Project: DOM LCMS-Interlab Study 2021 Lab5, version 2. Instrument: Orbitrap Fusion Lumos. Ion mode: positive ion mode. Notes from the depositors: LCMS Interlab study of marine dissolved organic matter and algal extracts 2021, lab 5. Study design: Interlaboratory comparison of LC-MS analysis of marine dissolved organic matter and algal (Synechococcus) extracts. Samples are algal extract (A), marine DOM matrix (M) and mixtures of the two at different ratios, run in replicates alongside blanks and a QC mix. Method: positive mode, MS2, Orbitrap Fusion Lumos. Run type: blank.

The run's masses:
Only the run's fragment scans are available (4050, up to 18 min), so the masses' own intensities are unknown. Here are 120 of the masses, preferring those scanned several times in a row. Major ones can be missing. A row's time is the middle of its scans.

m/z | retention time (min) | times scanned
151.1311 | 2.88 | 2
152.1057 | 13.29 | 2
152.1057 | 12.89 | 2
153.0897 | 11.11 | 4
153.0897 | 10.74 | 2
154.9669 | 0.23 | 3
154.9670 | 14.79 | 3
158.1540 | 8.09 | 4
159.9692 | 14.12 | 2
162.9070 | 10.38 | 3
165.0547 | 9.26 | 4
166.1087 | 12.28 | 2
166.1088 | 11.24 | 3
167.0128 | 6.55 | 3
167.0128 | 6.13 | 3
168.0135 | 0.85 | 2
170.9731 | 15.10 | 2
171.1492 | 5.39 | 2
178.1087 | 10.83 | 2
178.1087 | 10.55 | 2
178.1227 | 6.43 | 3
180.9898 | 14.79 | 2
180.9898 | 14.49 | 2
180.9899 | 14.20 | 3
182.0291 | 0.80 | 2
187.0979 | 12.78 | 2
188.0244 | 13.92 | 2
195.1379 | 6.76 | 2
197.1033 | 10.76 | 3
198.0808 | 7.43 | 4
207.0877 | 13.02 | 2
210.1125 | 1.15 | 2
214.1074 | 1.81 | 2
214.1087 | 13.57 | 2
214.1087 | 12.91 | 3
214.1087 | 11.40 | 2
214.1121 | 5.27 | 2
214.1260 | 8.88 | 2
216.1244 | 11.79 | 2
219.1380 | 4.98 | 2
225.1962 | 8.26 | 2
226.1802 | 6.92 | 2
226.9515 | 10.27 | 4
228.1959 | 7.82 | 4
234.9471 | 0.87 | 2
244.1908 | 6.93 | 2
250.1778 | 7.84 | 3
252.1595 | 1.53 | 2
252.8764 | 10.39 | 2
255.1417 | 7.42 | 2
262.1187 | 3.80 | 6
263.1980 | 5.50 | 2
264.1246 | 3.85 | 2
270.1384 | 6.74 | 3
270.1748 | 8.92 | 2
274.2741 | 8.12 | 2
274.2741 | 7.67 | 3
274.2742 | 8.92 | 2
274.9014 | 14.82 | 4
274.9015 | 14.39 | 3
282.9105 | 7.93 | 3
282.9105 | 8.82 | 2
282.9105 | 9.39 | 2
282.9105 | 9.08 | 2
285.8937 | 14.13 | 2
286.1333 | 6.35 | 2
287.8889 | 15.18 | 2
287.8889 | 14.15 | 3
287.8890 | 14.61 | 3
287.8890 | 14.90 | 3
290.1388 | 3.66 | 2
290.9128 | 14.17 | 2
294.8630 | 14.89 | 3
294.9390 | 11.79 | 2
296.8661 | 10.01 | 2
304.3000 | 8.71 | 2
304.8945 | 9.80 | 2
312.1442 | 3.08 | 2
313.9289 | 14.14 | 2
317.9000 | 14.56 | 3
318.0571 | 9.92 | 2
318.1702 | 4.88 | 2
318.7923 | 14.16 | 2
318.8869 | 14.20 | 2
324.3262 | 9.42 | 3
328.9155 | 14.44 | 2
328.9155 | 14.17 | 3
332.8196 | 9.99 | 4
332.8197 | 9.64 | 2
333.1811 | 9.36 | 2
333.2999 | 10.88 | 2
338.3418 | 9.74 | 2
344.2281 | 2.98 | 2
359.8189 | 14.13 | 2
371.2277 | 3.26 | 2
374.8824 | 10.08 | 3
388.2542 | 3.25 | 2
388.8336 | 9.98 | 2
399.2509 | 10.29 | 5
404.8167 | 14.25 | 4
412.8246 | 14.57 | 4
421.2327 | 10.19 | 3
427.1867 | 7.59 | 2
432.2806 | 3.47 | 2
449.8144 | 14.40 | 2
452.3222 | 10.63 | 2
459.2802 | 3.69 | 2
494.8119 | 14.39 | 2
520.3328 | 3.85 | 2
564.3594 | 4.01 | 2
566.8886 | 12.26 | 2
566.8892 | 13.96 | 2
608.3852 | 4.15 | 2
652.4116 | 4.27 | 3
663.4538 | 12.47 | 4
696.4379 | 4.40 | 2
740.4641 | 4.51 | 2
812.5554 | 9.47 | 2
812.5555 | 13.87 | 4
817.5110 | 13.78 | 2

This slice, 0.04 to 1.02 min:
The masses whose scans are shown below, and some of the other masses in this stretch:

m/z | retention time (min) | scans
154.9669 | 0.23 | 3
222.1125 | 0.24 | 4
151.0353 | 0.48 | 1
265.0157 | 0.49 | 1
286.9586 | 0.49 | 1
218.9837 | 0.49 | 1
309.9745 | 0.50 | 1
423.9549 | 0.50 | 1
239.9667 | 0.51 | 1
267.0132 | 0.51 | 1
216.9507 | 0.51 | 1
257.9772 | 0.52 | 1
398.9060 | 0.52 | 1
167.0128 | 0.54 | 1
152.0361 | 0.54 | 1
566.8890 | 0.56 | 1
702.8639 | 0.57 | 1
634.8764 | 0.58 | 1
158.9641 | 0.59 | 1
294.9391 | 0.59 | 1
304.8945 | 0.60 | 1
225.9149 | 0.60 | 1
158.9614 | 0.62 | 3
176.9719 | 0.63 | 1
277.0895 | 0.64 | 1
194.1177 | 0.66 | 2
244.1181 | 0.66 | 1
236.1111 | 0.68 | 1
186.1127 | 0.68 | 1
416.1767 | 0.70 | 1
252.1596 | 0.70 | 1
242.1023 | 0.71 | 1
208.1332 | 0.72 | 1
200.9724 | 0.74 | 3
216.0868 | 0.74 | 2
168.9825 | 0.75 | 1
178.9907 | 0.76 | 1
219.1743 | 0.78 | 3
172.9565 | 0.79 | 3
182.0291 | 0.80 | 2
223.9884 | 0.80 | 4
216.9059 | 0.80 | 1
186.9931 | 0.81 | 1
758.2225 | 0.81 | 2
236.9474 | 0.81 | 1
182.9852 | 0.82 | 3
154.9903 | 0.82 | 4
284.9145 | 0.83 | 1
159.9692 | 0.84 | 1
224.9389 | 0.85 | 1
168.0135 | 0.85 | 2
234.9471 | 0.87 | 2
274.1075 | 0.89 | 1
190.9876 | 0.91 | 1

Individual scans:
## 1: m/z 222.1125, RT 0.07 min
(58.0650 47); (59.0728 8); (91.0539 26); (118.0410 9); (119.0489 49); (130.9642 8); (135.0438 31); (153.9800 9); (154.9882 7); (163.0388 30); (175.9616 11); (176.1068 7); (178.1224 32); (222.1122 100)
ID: The ion is C12H16NO3+.
Peaks:
  58.0650 = C3H8N+
  91.0539 = C7H7+
  118.0410 = C8H6O+•
  119.0489 = C8H7O+
  135.0438 = C8H7O2+ (C4H9NO lost)
  163.0388 = C9H7O3+ (C3H9N lost)
  176.1068 = C11H14NO+ (CH2O2 lost)
  178.1224 = C11H16NO+ (CO2 lost)
  222.1122 = C12H16NO3+ precursor

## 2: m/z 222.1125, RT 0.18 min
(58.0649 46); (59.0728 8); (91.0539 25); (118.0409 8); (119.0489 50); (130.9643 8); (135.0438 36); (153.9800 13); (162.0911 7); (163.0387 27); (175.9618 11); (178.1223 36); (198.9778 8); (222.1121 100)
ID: The ion is C12H16NO3+.
Peaks:
  58.0649 = C3H8N+
  91.0539 = C7H7+
  118.0409 = C8H6O+•
  119.0489 = C8H7O+
  135.0438 = C8H7O2+ (C4H9NO lost)
  162.0911 = C10H12NO+ (C2H4O2 lost)
  163.0387 = C9H7O3+ (C3H9N lost)
  178.1223 = C11H16NO+ (CO2 lost)
  222.1121 = C12H16NO3+ precursor

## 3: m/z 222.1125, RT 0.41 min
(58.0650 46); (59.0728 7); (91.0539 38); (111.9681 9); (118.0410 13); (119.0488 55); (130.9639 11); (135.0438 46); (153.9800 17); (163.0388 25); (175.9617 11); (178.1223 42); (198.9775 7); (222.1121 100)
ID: The ion is C12H16NO3+.
Peaks:
  58.0650 = C3H8N+
  91.0539 = C7H7+
  118.0410 = C8H6O+•
  119.0488 = C8H7O+
  135.0438 = C8H7O2+ (C4H9NO lost)
  163.0388 = C9H7O3+ (C3H9N lost)
  178.1223 = C11H16NO+ (CO2 lost)
  222.1121 = C12H16NO3+ precursor

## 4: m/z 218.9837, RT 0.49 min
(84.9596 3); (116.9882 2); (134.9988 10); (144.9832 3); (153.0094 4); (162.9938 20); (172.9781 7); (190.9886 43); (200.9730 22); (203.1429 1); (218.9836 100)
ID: Ion formula probably C7H4N2NaO3S+. This spectrum alone may not be enough to confirm it.
Peaks:
  134.9988 = C4H4N2NaS+ (C3O3 lost)
  162.9938 = C5H4N2NaOS+ (C2O2 lost)
  190.9886 = C6H4N2NaO2S+ (CO lost)
  218.9836 = C7H4N2NaO3S+ precursor

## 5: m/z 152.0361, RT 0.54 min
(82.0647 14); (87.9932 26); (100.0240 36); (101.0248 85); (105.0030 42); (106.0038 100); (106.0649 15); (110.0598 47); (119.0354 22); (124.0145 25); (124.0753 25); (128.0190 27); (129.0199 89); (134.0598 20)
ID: No confident match or formula.

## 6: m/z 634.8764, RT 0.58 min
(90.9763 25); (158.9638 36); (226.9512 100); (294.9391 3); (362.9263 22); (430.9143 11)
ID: Likely salt cluster ion.

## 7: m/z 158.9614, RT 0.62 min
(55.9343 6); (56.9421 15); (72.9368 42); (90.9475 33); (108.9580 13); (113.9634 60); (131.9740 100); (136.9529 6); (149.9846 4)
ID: Likely salt cluster ion.

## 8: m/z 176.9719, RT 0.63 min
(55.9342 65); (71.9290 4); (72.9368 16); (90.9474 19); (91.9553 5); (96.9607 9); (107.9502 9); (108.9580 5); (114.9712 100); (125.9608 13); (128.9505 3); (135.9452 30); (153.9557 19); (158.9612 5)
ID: Likely inorganic or metal-containing ion.

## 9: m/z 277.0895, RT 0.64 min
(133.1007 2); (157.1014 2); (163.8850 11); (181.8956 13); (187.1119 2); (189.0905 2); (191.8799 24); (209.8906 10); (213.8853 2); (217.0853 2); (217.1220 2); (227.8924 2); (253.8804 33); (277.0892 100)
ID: The ion is C9H18NaO8+. Another ion of the same compound would help confirm this.

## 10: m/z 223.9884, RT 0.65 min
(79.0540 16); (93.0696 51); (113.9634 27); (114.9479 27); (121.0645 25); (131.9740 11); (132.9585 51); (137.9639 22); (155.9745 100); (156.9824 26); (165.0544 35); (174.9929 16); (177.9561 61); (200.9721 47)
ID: Likely inorganic or metal-containing ion.

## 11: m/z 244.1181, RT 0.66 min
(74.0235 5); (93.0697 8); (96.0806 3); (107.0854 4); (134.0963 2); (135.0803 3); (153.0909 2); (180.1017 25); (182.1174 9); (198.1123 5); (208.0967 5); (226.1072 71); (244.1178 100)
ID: C11H18NO5+; most likely C11H17NO5 as [M+H]+. No structure assigned. Likely class: Carboxylic acids and derivatives.
Peaks:
  74.0235 = C2H4NO2+
  93.0697 = C7H9+
  107.0854 = C8H11+
  180.1017 = C10H14NO2+ (CH2O2 + H2O lost)
  182.1174 = C10H16NO2+ (CH2O3 lost)
  198.1123 = C10H16NO3+ (CH2O2 lost)
  208.0967 = C11H14NO3+ (2 H2O lost)
  226.1072 = C11H16NO4+ (H2O lost)
  244.1178 = C11H18NO5+ precursor

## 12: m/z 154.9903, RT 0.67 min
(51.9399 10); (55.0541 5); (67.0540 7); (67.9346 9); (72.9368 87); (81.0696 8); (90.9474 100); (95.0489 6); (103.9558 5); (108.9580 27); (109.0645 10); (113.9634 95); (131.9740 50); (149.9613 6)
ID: Likely inorganic or metal-containing ion.

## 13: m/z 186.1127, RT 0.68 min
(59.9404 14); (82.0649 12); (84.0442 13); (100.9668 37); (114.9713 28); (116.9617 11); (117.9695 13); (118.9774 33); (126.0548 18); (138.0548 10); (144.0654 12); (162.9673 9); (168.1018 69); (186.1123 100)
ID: C9H16NO3+; most likely C9H15NO3 as [M+H]+. No structure assigned.

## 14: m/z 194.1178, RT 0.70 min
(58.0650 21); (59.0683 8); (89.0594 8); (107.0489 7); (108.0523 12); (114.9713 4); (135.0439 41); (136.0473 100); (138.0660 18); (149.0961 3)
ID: C11H16NO2+; most likely C11H15NO2 as [M+H]+. No structure assigned. Some main peaks are unassigned, so the spectrum may be mixed.

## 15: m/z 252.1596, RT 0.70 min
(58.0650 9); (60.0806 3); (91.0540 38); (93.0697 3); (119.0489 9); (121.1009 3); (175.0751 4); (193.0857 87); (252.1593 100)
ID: C14H22NO3+; most likely C14H22NO3 as [M]+. No structure assigned.
Ranked candidates for C14H22NO3 [M]+:
  0.14 C[N+](C)(C)CCOC(=O)C(O)Cc1ccccc1 (in silico)
  0.86 other
Peaks:
  58.0650 = C3H8N+
  91.0540 = C7H7+
  119.0489 = C8H7O+
  175.0751 = C11H11O2+
  193.0857 = C11H13O3+ (C3H9N lost)
  252.1593 = C14H22NO3+ precursor

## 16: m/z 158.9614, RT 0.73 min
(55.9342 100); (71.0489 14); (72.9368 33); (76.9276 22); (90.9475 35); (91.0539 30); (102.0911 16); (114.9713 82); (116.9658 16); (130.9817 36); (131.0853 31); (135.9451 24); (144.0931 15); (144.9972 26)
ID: Likely salt cluster ion. A better scan would help confirm this.

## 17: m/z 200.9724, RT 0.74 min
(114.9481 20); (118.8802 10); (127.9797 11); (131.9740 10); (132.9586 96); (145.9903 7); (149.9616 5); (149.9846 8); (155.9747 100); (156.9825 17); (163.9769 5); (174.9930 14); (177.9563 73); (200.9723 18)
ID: Likely inorganic or metal-containing ion.

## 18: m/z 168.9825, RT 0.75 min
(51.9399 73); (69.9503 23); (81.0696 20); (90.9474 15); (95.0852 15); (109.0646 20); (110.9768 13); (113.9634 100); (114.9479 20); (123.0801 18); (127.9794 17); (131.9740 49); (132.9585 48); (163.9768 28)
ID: Likely inorganic or metal-containing ion.

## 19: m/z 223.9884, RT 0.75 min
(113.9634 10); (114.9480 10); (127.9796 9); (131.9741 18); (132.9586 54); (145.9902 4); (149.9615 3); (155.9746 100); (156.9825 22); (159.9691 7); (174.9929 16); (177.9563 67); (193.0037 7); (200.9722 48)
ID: Likely inorganic or metal-containing ion.

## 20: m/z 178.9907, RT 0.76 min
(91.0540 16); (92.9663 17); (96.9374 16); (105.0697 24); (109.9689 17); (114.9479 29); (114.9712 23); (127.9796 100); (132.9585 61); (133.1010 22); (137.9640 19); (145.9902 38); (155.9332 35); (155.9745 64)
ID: Likely metal adduct ion.

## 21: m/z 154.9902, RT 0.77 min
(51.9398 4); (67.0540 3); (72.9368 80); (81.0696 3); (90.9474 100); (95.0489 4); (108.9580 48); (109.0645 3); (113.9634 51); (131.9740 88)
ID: Likely inorganic or metal-containing ion.

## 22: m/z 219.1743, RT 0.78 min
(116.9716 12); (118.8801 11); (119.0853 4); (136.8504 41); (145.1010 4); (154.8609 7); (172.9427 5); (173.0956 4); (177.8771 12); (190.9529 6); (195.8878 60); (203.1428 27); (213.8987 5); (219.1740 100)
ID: Ion formula probably C15H23O+. Some main peaks are unassigned, so the spectrum may be mixed.

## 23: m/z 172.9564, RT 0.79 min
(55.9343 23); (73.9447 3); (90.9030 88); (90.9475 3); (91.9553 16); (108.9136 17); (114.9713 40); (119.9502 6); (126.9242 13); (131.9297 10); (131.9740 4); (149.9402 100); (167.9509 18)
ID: Likely inorganic or metal-containing ion.

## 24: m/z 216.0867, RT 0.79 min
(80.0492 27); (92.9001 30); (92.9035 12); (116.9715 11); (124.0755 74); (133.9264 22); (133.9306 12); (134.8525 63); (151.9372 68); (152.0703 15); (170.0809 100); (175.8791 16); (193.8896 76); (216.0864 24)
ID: C9H14NO5+; most likely C9H13NO5 as [M+H]+. No structure assigned. Some main peaks are unassigned, so the spectrum may be mixed.

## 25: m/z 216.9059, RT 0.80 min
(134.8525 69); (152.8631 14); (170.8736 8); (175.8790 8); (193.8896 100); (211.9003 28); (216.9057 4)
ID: Likely inorganic or metal-containing ion.

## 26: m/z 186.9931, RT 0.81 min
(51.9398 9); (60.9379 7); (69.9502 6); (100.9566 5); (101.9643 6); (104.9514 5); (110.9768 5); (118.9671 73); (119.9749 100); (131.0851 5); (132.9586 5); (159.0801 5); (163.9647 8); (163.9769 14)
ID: Likely inorganic or metal-containing ion.

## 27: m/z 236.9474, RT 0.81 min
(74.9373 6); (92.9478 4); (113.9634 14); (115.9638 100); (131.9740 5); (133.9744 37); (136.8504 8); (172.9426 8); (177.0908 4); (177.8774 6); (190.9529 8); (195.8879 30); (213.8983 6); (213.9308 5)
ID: Likely inorganic or metal-containing ion.

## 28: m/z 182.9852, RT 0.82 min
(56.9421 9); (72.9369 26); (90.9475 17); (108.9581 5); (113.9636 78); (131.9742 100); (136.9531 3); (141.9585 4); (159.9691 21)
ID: Likely inorganic or metal-containing ion.

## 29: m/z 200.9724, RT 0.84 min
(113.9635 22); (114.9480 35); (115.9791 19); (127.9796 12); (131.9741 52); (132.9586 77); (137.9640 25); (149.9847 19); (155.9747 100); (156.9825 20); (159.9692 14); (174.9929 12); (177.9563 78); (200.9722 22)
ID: Likely inorganic or metal-containing ion.

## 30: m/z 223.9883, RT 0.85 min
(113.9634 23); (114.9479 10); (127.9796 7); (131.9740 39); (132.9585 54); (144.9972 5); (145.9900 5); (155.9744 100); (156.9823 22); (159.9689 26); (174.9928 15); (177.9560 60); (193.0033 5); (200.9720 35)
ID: Likely inorganic or metal-containing ion.

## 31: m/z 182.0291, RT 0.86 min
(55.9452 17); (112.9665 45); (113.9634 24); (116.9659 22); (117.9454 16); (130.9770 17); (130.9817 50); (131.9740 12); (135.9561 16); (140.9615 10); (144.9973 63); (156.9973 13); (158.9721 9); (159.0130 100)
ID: Likely inorganic or metal-containing ion.

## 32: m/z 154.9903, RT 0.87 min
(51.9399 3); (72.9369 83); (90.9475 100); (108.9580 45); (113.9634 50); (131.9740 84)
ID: Likely inorganic or metal-containing ion.

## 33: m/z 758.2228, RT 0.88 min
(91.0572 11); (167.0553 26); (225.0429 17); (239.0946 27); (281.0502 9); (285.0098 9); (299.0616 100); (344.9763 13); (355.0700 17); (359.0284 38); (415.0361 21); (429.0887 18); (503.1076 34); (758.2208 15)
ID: Likely siloxane background ion.

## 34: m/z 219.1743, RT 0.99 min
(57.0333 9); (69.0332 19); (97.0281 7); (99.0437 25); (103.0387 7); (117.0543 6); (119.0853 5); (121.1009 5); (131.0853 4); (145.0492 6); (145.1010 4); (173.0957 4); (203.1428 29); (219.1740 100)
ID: The ion is C15H23O+.
Peaks:
  57.0333 = C3H5O+
  69.0332 = C4H5O+
  119.0853 = C9H11+
  121.1009 = C9H13+ (C6H10O lost)
  131.0853 = C10H11+ (C5H12O lost)
  145.1010 = C11H13+ (C4H10O lost)
  203.1428 = C14H19O+ (CH4 lost)
  219.1740 = C15H23O+ precursor

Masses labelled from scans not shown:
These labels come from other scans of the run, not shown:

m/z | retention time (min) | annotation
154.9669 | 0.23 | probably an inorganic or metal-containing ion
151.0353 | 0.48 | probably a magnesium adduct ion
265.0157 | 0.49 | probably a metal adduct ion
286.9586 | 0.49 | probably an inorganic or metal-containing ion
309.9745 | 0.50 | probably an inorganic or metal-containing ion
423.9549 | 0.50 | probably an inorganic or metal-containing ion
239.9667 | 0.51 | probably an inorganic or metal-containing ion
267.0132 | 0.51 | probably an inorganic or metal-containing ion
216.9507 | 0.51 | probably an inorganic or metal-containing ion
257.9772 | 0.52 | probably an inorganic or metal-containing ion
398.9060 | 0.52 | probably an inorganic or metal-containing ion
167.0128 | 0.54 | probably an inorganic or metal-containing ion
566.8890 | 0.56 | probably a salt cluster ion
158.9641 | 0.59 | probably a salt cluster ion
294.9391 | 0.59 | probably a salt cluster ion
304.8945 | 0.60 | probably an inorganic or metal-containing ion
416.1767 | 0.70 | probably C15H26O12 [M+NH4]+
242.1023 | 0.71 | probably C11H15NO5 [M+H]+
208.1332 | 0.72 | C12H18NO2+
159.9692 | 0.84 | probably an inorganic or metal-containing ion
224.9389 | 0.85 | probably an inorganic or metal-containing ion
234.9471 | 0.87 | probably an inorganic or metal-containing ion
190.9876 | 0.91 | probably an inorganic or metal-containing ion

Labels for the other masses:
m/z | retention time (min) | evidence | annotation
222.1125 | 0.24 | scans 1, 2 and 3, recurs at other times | C12H16NO3+ (perhaps background, or a peak's tail)
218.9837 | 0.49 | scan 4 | tentatively C7H4N2NaO3S+
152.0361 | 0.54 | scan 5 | unassigned
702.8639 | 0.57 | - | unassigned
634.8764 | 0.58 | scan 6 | probably a salt cluster ion
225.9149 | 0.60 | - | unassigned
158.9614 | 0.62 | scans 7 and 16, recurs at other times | probably a salt cluster ion (perhaps background, or a peak's tail)
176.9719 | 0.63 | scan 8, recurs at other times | probably an inorganic or metal-containing ion (perhaps background, or a peak's tail)
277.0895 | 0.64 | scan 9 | probably C9H18NaO8+
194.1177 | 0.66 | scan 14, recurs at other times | probably C11H15NO2 [M+H]+ (the spectrum may be mixed) (perhaps background, or a peak's tail)
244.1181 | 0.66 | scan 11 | probably C11H17NO5 [M+H]+
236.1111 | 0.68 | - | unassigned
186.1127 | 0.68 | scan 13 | probably C9H15NO3 [M+H]+
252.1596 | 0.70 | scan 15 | probably C14H22NO3 [M]+
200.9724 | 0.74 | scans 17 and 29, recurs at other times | probably an inorganic or metal-containing ion (perhaps background, or a peak's tail)
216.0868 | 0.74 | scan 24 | probably C9H13NO5 [M+H]+ (the spectrum may be mixed)
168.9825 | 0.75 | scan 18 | probably an inorganic or metal-containing ion
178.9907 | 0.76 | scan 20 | probably a metal adduct ion
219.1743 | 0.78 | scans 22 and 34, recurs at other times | tentatively C15H23O+ (the spectrum may be mixed) (perhaps background, or a peak's tail)
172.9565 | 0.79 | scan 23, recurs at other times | probably an inorganic or metal-containing ion (perhaps background, or a peak's tail)
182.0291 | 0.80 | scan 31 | probably an inorganic or metal-containing ion
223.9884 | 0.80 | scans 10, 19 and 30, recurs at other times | probably an inorganic or metal-containing ion (perhaps background, or a peak's tail)
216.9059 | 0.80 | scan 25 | probably an inorganic or metal-containing ion
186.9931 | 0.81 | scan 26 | probably an inorganic or metal-containing ion
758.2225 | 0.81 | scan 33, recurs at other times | probably a siloxane background ion (perhaps background, or a peak's tail)
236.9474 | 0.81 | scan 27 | probably an inorganic or metal-containing ion
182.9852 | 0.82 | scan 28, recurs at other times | probably an inorganic or metal-containing ion (perhaps background, or a peak's tail)
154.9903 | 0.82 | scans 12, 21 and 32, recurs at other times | probably an inorganic or metal-containing ion (perhaps background, or a peak's tail)
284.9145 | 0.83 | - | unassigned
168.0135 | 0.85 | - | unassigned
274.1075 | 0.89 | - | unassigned